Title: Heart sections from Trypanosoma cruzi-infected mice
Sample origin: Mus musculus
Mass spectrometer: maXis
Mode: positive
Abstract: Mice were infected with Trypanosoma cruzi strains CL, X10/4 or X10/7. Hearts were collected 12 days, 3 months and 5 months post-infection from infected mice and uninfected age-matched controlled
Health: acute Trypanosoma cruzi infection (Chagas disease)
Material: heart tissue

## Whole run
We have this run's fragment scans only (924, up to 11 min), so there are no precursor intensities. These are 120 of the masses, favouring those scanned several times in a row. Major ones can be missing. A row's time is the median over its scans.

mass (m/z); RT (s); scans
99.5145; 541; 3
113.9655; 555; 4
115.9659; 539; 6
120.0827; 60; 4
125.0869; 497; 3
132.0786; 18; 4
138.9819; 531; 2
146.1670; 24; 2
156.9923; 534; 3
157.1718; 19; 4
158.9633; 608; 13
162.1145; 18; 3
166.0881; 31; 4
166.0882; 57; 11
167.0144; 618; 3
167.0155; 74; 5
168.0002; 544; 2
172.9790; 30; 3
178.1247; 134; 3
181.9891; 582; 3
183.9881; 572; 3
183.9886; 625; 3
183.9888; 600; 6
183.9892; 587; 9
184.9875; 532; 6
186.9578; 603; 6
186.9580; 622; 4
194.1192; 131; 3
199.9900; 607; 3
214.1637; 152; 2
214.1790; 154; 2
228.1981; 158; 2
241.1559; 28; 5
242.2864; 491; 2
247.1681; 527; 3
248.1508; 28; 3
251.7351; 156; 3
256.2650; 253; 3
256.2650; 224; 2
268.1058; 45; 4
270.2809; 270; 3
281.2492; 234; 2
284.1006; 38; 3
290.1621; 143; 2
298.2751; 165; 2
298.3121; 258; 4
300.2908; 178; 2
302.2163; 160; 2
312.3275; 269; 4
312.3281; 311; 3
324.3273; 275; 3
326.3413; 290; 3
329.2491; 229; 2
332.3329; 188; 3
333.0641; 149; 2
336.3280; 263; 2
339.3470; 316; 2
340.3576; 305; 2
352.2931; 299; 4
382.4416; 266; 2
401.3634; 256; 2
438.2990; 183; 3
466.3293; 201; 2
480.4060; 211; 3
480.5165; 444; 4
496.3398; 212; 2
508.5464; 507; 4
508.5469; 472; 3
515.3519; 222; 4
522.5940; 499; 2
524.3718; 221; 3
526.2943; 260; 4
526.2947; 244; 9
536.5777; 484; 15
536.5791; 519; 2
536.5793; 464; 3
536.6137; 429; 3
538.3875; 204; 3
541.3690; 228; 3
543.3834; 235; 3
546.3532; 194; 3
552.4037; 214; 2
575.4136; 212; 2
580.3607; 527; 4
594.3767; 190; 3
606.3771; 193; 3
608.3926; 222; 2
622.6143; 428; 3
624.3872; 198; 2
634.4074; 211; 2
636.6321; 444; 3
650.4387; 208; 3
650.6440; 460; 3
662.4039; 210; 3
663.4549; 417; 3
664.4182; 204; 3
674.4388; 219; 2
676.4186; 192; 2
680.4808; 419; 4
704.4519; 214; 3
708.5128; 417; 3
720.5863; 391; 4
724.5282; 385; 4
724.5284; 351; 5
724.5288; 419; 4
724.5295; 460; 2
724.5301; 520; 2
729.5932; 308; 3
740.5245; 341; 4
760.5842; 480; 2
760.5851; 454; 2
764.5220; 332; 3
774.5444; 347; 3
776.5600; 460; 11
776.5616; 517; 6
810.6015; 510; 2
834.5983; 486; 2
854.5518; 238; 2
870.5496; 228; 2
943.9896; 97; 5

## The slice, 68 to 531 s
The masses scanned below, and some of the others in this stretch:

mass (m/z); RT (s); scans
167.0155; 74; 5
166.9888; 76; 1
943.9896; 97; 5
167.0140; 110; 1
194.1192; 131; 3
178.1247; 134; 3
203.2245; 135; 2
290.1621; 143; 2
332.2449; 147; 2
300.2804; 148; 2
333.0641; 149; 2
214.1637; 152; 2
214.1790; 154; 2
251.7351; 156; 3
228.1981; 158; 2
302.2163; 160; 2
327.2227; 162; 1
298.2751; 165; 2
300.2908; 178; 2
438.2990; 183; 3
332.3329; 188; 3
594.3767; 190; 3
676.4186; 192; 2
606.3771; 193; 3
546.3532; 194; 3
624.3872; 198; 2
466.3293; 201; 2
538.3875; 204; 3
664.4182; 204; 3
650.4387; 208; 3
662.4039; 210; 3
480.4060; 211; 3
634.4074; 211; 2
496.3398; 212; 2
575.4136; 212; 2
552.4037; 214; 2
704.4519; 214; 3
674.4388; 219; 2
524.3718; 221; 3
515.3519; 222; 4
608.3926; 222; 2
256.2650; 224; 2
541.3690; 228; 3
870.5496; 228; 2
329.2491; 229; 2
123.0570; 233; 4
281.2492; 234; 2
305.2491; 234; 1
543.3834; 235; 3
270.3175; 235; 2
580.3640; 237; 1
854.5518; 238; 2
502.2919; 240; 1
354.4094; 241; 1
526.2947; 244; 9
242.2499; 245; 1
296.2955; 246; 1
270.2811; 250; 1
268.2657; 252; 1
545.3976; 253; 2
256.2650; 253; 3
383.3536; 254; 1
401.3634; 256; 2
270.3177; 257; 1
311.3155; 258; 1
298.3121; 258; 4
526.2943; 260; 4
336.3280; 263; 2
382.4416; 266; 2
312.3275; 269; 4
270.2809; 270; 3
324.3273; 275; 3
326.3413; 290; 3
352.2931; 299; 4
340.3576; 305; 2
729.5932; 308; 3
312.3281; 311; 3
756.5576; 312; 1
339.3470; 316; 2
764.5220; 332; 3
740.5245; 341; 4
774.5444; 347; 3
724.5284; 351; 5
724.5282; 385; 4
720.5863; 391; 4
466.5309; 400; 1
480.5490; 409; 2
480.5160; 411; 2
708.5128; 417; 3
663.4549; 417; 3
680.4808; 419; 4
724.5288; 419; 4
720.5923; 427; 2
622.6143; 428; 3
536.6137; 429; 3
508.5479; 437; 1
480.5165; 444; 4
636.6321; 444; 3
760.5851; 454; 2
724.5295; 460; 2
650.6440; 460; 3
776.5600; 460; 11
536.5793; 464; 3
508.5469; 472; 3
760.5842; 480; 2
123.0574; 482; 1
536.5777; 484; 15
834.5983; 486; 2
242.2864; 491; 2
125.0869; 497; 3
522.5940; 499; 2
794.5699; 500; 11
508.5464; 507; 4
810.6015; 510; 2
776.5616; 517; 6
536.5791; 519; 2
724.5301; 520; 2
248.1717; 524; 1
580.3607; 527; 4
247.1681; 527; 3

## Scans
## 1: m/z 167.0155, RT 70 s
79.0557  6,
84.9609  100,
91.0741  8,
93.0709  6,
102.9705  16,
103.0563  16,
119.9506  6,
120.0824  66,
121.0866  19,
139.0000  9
Likely iron adduct ion: FeC7H11O+. A better scan would help confirm this. (p = 0.80)

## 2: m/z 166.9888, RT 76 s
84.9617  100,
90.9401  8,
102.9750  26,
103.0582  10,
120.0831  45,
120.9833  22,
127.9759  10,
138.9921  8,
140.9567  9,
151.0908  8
Reads as inorganic or metal-containing ion. (p = 0.80)

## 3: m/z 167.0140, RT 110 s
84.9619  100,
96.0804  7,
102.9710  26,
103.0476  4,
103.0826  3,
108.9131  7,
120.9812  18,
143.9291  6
Reads as inorganic or metal-containing ion. (p = 0.80)

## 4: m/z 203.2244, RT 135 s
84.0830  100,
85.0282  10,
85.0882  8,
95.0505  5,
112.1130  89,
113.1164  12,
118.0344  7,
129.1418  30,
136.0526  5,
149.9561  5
The ion is C10H27N4+. A better scan would help confirm this. Much of the strong signal is not assigned to this ion.

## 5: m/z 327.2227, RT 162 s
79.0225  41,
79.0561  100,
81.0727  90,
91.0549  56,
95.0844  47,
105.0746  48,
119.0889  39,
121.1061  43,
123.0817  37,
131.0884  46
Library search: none. No formula scored well. Small ions: 123.0817 C8H11O+, 91.0549 C7H7+. Often a marker: 91.0549 (benzyl or tropylium); isomers are possible.

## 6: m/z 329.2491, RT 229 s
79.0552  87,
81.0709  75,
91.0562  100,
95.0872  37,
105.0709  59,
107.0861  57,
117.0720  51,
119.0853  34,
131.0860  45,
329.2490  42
The ion is C22H33O2+.

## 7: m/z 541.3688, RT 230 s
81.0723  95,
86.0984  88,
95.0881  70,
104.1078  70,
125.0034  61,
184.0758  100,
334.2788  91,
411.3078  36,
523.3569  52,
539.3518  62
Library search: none. No formula scored well. Neutral losses: H2O to 523.3569. Small ions: 104.1078 C5H14NO+. Often a marker: 104.1078 (choline); isomers are possible.

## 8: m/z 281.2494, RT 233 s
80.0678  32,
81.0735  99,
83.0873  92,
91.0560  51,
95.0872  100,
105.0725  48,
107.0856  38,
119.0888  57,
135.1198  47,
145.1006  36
Ion formula probably C18H33O2+. Much of the strong signal is not assigned to this ion.

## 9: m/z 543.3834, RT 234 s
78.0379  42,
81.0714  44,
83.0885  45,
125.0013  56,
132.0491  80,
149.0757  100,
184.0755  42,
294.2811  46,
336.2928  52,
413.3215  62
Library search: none. Candidate ion formulas, none certain: C29H55N2O5S+, score 0.36.

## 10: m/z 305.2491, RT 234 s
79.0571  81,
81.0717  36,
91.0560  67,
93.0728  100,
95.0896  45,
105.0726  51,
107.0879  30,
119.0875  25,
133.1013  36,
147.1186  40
Ion formula probably C20H33O2+. A better scan would help confirm this. Much of the strong signal is not assigned to this ion.

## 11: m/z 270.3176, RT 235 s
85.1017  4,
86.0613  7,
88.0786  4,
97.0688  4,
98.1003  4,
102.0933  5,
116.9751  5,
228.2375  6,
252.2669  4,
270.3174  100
Ion formula probably C18H40N+. A better scan would help confirm this.

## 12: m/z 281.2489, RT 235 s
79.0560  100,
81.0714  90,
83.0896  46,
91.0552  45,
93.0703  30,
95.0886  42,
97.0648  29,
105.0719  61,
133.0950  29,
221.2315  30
The ion is C18H33O2+. A better scan would help confirm this. Much of the strong signal is not assigned to this ion.

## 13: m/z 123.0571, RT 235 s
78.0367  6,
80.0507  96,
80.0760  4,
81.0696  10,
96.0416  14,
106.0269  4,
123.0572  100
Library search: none. No formula scored well. Neutral losses: HNCO to 80.0507. Small ions: 80.0507 C5H6N+.

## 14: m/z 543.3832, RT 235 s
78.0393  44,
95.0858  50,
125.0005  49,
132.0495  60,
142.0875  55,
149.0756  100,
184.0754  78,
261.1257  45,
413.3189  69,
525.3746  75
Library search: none. No formula scored well. Neutral losses: H2O to 525.3746. Small ions: 142.0875 C7H12NO2+, 95.0858 C7H11+.

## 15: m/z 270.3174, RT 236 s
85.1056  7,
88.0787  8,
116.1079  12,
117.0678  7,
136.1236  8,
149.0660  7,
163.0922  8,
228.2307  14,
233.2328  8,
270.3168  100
Ion formula probably C18H40N+. A better scan would help confirm this.

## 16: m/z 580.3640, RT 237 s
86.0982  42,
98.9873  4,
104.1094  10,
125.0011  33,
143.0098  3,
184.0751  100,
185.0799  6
Ion C28H55NO9P+, likely [M+H]+ of C28H54NO9P; structure open. (p = 0.75). Likely class: Glycerophospholipids. A better scan would help confirm this.
Assigned peaks: 184.0751 C12H10NO+

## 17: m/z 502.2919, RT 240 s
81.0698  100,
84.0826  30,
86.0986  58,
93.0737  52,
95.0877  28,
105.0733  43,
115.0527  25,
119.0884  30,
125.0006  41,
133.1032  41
Likely GP-NAE 20:4, CCCCCC=CCC=CCC=CCC=CCCCC(=O)NCCOP(=O)(O)OCC(O)CO or a close isomer (C25H44NO7P, [M+H]+).

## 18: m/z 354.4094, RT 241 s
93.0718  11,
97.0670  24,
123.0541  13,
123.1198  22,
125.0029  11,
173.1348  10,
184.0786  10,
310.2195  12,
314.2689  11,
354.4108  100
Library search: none. No formula scored well.

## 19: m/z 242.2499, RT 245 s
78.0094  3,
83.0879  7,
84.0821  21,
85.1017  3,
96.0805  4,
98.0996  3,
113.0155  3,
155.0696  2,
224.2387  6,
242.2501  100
Ion C15H32NO+, likely [M+H]+ of C15H31NO; structure open. A better scan would help confirm this. (p = 0.72).
Assigned peaks: 242.2501 C15H32NO+ (precursor); 224.2387 C15H30N+; 96.0805 C6H10N+; 85.1017 C6H13+; 84.0821 C5H10N+

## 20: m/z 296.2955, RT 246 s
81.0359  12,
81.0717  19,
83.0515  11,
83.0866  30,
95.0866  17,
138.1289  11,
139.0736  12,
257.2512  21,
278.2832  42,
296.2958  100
The ion is C19H38NO+.

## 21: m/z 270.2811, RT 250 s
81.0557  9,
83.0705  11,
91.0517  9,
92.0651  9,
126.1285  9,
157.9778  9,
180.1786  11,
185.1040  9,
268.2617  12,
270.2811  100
Ion formula probably C17H36NO+. A better scan would help confirm this.

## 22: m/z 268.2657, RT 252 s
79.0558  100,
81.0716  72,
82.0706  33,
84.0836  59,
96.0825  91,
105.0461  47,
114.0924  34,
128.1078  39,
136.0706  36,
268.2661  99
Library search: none. No formula scored well. Small ions: 128.1078 C7H14NO+, 114.0924 C6H12NO+.

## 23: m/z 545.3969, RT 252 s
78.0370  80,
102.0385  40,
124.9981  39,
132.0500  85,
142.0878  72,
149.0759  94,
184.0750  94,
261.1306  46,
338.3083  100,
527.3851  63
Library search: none. No formula scored well. Neutral losses: H2O to 527.3851.

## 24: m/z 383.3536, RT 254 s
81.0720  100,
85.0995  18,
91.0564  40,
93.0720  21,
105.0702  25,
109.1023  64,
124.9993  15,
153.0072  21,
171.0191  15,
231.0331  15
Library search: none. No formula scored well. Small ions: 109.1023 C8H13+, 105.0702 C8H9+.

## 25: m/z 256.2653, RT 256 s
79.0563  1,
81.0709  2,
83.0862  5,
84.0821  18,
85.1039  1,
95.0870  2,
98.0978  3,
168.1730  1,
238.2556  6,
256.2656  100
The ion is C16H34NO+. A better scan would help confirm this. (p = 0.92).
Assigned peaks: 256.2656 C16H34NO+ (precursor); 98.0978 C6H12N+; 84.0821 C5H10N+; 83.0862 C6H11+; 81.0709 C6H9+

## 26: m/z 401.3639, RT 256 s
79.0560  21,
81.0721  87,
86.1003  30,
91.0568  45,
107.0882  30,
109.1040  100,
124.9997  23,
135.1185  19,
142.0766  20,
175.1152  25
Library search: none. No formula scored well.

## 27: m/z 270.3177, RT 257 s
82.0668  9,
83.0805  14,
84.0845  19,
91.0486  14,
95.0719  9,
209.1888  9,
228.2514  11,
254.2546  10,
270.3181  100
Ion formula probably C18H40N+. A better scan would help confirm this.

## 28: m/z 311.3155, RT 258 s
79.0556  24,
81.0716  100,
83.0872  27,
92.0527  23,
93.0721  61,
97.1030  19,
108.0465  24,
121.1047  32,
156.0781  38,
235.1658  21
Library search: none. No formula scored well.

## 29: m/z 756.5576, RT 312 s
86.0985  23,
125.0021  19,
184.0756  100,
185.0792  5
Likely the lipid PC 34:3 (C42H78NO8P, [M+H]+). A better scan would help confirm this. (p = 0.73).
Assigned peaks: 184.0756 C12H10NO+

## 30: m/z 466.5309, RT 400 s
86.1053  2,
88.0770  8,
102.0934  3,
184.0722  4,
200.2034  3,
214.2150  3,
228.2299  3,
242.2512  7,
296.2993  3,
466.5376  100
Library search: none. No formula scored well. Small ions: 88.0770 C4H10NO+.

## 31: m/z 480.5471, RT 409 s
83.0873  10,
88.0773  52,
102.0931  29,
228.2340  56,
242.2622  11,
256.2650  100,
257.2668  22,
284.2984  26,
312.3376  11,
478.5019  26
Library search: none. No formula scored well.

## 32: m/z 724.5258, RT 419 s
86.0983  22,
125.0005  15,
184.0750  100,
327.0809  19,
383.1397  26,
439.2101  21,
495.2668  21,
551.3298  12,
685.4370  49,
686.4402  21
The ion is C41H75NO7P+.

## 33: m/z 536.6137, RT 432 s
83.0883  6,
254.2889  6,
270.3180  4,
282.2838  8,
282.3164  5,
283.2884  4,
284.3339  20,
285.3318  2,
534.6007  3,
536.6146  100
Ion formula probably C37H78N+.

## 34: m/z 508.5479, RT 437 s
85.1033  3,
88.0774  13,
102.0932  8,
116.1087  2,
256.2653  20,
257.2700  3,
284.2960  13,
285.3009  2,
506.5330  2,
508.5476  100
Ion formula probably C34H70NO+. A better scan would help confirm this.

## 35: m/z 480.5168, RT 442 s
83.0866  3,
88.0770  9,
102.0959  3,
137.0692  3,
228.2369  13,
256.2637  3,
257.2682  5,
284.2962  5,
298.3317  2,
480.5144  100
Ion formula probably C32H66NO+. A better scan would help confirm this.

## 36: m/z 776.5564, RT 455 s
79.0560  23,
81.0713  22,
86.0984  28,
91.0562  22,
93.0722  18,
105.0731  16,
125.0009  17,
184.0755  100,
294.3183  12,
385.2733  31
Ion formula probably C45H79NO7P+. A better scan would help confirm this.

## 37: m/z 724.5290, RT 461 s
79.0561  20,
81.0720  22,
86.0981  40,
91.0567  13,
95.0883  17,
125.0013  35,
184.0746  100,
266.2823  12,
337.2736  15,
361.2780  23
The ion is C41H75NO7P+.

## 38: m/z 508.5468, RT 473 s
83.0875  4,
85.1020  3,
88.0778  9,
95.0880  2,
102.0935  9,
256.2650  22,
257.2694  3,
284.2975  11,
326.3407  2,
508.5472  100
Ion formula probably C34H70NO+. A better scan would help confirm this.

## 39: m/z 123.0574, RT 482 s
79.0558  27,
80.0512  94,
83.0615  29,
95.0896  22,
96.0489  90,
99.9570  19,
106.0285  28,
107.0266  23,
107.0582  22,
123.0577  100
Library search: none. No formula scored well. Neutral losses: HNCO to 80.0512. Small ions: 83.0615 C4H7N2+.

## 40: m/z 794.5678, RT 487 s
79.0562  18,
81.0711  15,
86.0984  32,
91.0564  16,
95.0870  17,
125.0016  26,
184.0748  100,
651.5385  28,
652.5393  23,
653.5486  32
Ion formula probably C45H81NO8P+. (p = 0.87). Likely class: Glycerophospholipids.
Assigned peaks: 651.5385 C43H71O4+; 81.0711 C6H9+

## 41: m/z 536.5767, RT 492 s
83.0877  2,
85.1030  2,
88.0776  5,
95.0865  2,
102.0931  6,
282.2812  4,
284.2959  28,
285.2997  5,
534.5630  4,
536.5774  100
Ion formula probably C36H74NO+. A better scan would help confirm this. (p = 0.72).
Assigned peaks: 536.5774 C36H74NO+ (precursor); 284.2959 C18H38NO+; 282.2812 C18H36NO+; 95.0865 C7H11+
Chance of each structure for C36H73NO [M+H]+: N-octadecyloctadecanamide, CCCCCCCCCCCCCCCCCCNC(=O)CCCCCCCCCCCCCCCCC (27%); 16-methyl-N-(16-methylheptadecyl)heptadecanamide, CC(C)CCCCCCCCCCCCCCCNC(=O)CCCCCCCCCCCCCCC(C)C (3%); none of these (70%)

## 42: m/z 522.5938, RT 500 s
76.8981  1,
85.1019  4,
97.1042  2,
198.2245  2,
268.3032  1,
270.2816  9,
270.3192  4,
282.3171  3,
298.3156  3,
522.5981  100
Ion formula probably C36H76N+. A better scan would help confirm this.

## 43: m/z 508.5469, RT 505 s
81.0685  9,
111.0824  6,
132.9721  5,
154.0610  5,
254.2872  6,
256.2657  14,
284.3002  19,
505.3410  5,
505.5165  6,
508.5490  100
Ion formula probably C34H70NO+. A better scan would help confirm this.

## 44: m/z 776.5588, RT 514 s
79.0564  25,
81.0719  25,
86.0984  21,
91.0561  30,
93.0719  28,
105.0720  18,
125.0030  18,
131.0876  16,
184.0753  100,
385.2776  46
The ion is C45H79NO7P+. (p = 0.97). Likely class: Glycerophospholipids. A better scan would help confirm this.
Assigned peaks: 385.2776 C28H35N+•; 184.0753 C12H10NO+

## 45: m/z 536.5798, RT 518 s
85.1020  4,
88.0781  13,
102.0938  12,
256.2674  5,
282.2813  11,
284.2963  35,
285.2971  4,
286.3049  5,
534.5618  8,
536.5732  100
Ion C36H74NO+, likely [M+H]+ of C36H73NO; structure open. (p = 0.88). Likely class: Fatty Acyls. A better scan would help confirm this.
Assigned peaks: 536.5732 C36H74NO+ (precursor); 284.2963 C18H38NO+; 282.2813 C18H36NO+; 85.1020 C6H13+
Chance of each structure for C36H73NO [M+H]+: N-octadecyloctadecanamide, CCCCCCCCCCCCCCCCCCNC(=O)CCCCCCCCCCCCCCCCC (42%); CCCCCCCCCCCCCCCCCCNC(=O)CCCCCCCCCCCCCCC(C)C (in silico) (3%); none of these (55%)

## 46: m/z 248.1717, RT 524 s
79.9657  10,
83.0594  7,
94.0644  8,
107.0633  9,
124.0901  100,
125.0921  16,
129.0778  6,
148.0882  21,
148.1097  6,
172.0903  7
The ion is C12H19N6+. The selected precursor is its M+1 isotope peak.

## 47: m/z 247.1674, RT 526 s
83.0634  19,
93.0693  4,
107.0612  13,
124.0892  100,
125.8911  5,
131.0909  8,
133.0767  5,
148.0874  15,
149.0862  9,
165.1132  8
The ion is C12H19N6+. A better scan would help confirm this. Much of the strong signal is not assigned to this ion.

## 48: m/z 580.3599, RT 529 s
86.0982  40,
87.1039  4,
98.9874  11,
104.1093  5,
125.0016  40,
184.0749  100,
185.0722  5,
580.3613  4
Ion C28H55NO9P+, likely [M+H]+ of C28H54NO9P; structure open. (p = 0.90) Likely class: Glycerophospholipids.

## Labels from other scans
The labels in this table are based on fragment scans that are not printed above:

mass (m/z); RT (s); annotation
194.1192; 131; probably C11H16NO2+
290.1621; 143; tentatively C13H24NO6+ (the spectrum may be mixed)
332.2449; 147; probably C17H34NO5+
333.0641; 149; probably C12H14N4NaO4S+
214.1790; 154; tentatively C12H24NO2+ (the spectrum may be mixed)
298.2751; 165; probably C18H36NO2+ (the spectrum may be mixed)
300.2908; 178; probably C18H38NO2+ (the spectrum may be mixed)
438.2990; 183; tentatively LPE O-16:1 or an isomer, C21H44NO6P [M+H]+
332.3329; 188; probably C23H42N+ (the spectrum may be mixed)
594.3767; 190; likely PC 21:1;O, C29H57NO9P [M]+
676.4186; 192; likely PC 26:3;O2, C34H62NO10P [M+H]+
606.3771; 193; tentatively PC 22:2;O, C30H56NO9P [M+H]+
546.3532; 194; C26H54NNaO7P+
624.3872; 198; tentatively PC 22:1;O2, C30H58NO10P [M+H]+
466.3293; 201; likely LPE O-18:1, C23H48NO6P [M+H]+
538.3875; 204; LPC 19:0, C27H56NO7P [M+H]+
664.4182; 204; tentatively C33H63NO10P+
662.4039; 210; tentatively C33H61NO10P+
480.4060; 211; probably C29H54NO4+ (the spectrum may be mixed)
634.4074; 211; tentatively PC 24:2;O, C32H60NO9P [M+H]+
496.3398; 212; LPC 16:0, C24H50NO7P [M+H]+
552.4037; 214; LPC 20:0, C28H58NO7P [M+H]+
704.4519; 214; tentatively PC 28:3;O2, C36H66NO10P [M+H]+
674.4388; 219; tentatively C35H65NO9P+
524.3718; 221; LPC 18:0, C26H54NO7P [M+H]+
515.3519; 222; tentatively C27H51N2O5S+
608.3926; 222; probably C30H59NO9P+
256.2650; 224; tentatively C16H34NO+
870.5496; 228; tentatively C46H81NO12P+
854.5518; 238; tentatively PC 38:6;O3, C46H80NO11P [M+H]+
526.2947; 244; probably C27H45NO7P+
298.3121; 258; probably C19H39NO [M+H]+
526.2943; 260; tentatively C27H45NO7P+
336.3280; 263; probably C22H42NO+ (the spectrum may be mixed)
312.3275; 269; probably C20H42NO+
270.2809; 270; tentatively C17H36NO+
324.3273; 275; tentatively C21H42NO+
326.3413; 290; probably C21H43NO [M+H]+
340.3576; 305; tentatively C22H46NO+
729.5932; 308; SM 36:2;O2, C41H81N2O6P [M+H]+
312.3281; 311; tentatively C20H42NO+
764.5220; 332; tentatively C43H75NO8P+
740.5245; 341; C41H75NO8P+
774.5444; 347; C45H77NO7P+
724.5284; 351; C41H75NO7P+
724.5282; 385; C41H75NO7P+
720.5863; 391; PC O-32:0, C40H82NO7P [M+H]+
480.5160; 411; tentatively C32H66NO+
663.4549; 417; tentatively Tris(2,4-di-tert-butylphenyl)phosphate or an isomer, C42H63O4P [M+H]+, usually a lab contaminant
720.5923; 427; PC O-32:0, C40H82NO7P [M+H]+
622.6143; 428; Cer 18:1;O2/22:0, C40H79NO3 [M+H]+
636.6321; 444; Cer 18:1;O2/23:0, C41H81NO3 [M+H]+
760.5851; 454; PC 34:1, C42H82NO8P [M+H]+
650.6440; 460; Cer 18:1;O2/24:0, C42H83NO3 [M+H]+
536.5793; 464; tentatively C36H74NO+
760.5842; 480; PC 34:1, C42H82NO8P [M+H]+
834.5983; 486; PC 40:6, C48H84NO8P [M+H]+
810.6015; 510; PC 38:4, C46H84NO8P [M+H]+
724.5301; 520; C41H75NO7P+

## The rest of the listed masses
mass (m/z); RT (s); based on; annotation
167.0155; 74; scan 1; probably an iron adduct ion
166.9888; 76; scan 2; probably an inorganic or metal-containing ion
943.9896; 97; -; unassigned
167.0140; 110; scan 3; probably an inorganic or metal-containing ion
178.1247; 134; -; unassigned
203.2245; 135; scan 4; probably C10H27N4+ (the spectrum may be mixed)
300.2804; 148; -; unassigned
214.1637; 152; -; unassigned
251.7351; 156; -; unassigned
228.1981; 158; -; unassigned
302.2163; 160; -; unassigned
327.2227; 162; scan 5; unassigned
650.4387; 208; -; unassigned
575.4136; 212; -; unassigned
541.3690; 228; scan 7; unassigned
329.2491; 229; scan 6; probably C22H33O2+
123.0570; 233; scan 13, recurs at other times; unassigned (perhaps background, or a peak's tail)
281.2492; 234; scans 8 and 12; tentatively C18H33O2+ (the spectrum may be mixed)
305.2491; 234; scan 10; tentatively C20H33O2+ (the spectrum may be mixed)
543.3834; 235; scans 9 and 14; unassigned
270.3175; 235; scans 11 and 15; tentatively C18H40N+
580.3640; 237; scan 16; probably C28H54NO9P [M+H]+
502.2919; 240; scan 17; likely GP-NAE 20:4 or an isomer, C25H44NO7P [M+H]+
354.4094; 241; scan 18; unassigned
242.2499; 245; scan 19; probably C15H31NO [M+H]+
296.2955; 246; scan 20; probably C19H38NO+
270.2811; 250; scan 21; tentatively C17H36NO+
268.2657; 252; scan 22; unassigned
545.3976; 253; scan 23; unassigned
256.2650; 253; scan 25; probably C16H34NO+
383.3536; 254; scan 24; unassigned
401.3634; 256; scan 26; unassigned
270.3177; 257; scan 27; tentatively C18H40N+
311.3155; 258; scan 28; unassigned
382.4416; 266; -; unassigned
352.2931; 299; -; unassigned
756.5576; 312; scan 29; likely PC 34:3, C42H78NO8P [M+H]+
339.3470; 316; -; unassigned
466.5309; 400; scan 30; unassigned
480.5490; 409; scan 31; unassigned
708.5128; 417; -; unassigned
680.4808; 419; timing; probably [M+NH4]+ of the molecule that gives 663.4549 (tentatively Tris(2,4-di-tert-butylphenyl)phosphate or an isomer), usually a lab contaminant
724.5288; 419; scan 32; probably C41H75NO7P+
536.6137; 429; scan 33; tentatively C37H78N+
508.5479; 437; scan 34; tentatively C34H70NO+
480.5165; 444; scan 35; tentatively C32H66NO+
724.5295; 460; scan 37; probably C41H75NO7P+
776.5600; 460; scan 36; tentatively C45H79NO7P+
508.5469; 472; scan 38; tentatively C34H70NO+
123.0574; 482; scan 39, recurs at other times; unassigned (perhaps background, or a peak's tail)
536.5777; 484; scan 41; tentatively C36H74NO+
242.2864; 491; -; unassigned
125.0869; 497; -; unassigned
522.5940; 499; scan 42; tentatively C36H76N+
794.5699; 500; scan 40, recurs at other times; tentatively C45H81NO8P+ (perhaps background, or a peak's tail)
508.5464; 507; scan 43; tentatively C34H70NO+
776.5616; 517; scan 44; probably C45H79NO7P+
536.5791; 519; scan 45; probably C36H73NO [M+H]+
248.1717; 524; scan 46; perhaps an isotope peak of C12H19N6+
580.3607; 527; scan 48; probably C28H54NO9P [M+H]+
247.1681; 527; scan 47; probably C12H19N6+ (the spectrum may be mixed)

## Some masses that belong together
- At 417 s, 2 masses probably come from one molecule, tentatively Tris(2,4-di-tert-butylphenyl)phosphate or an isomer (C42H63O4P), usually a lab contaminant: 663.4549 [M+H]+ and 680.4808 [M+NH4]+.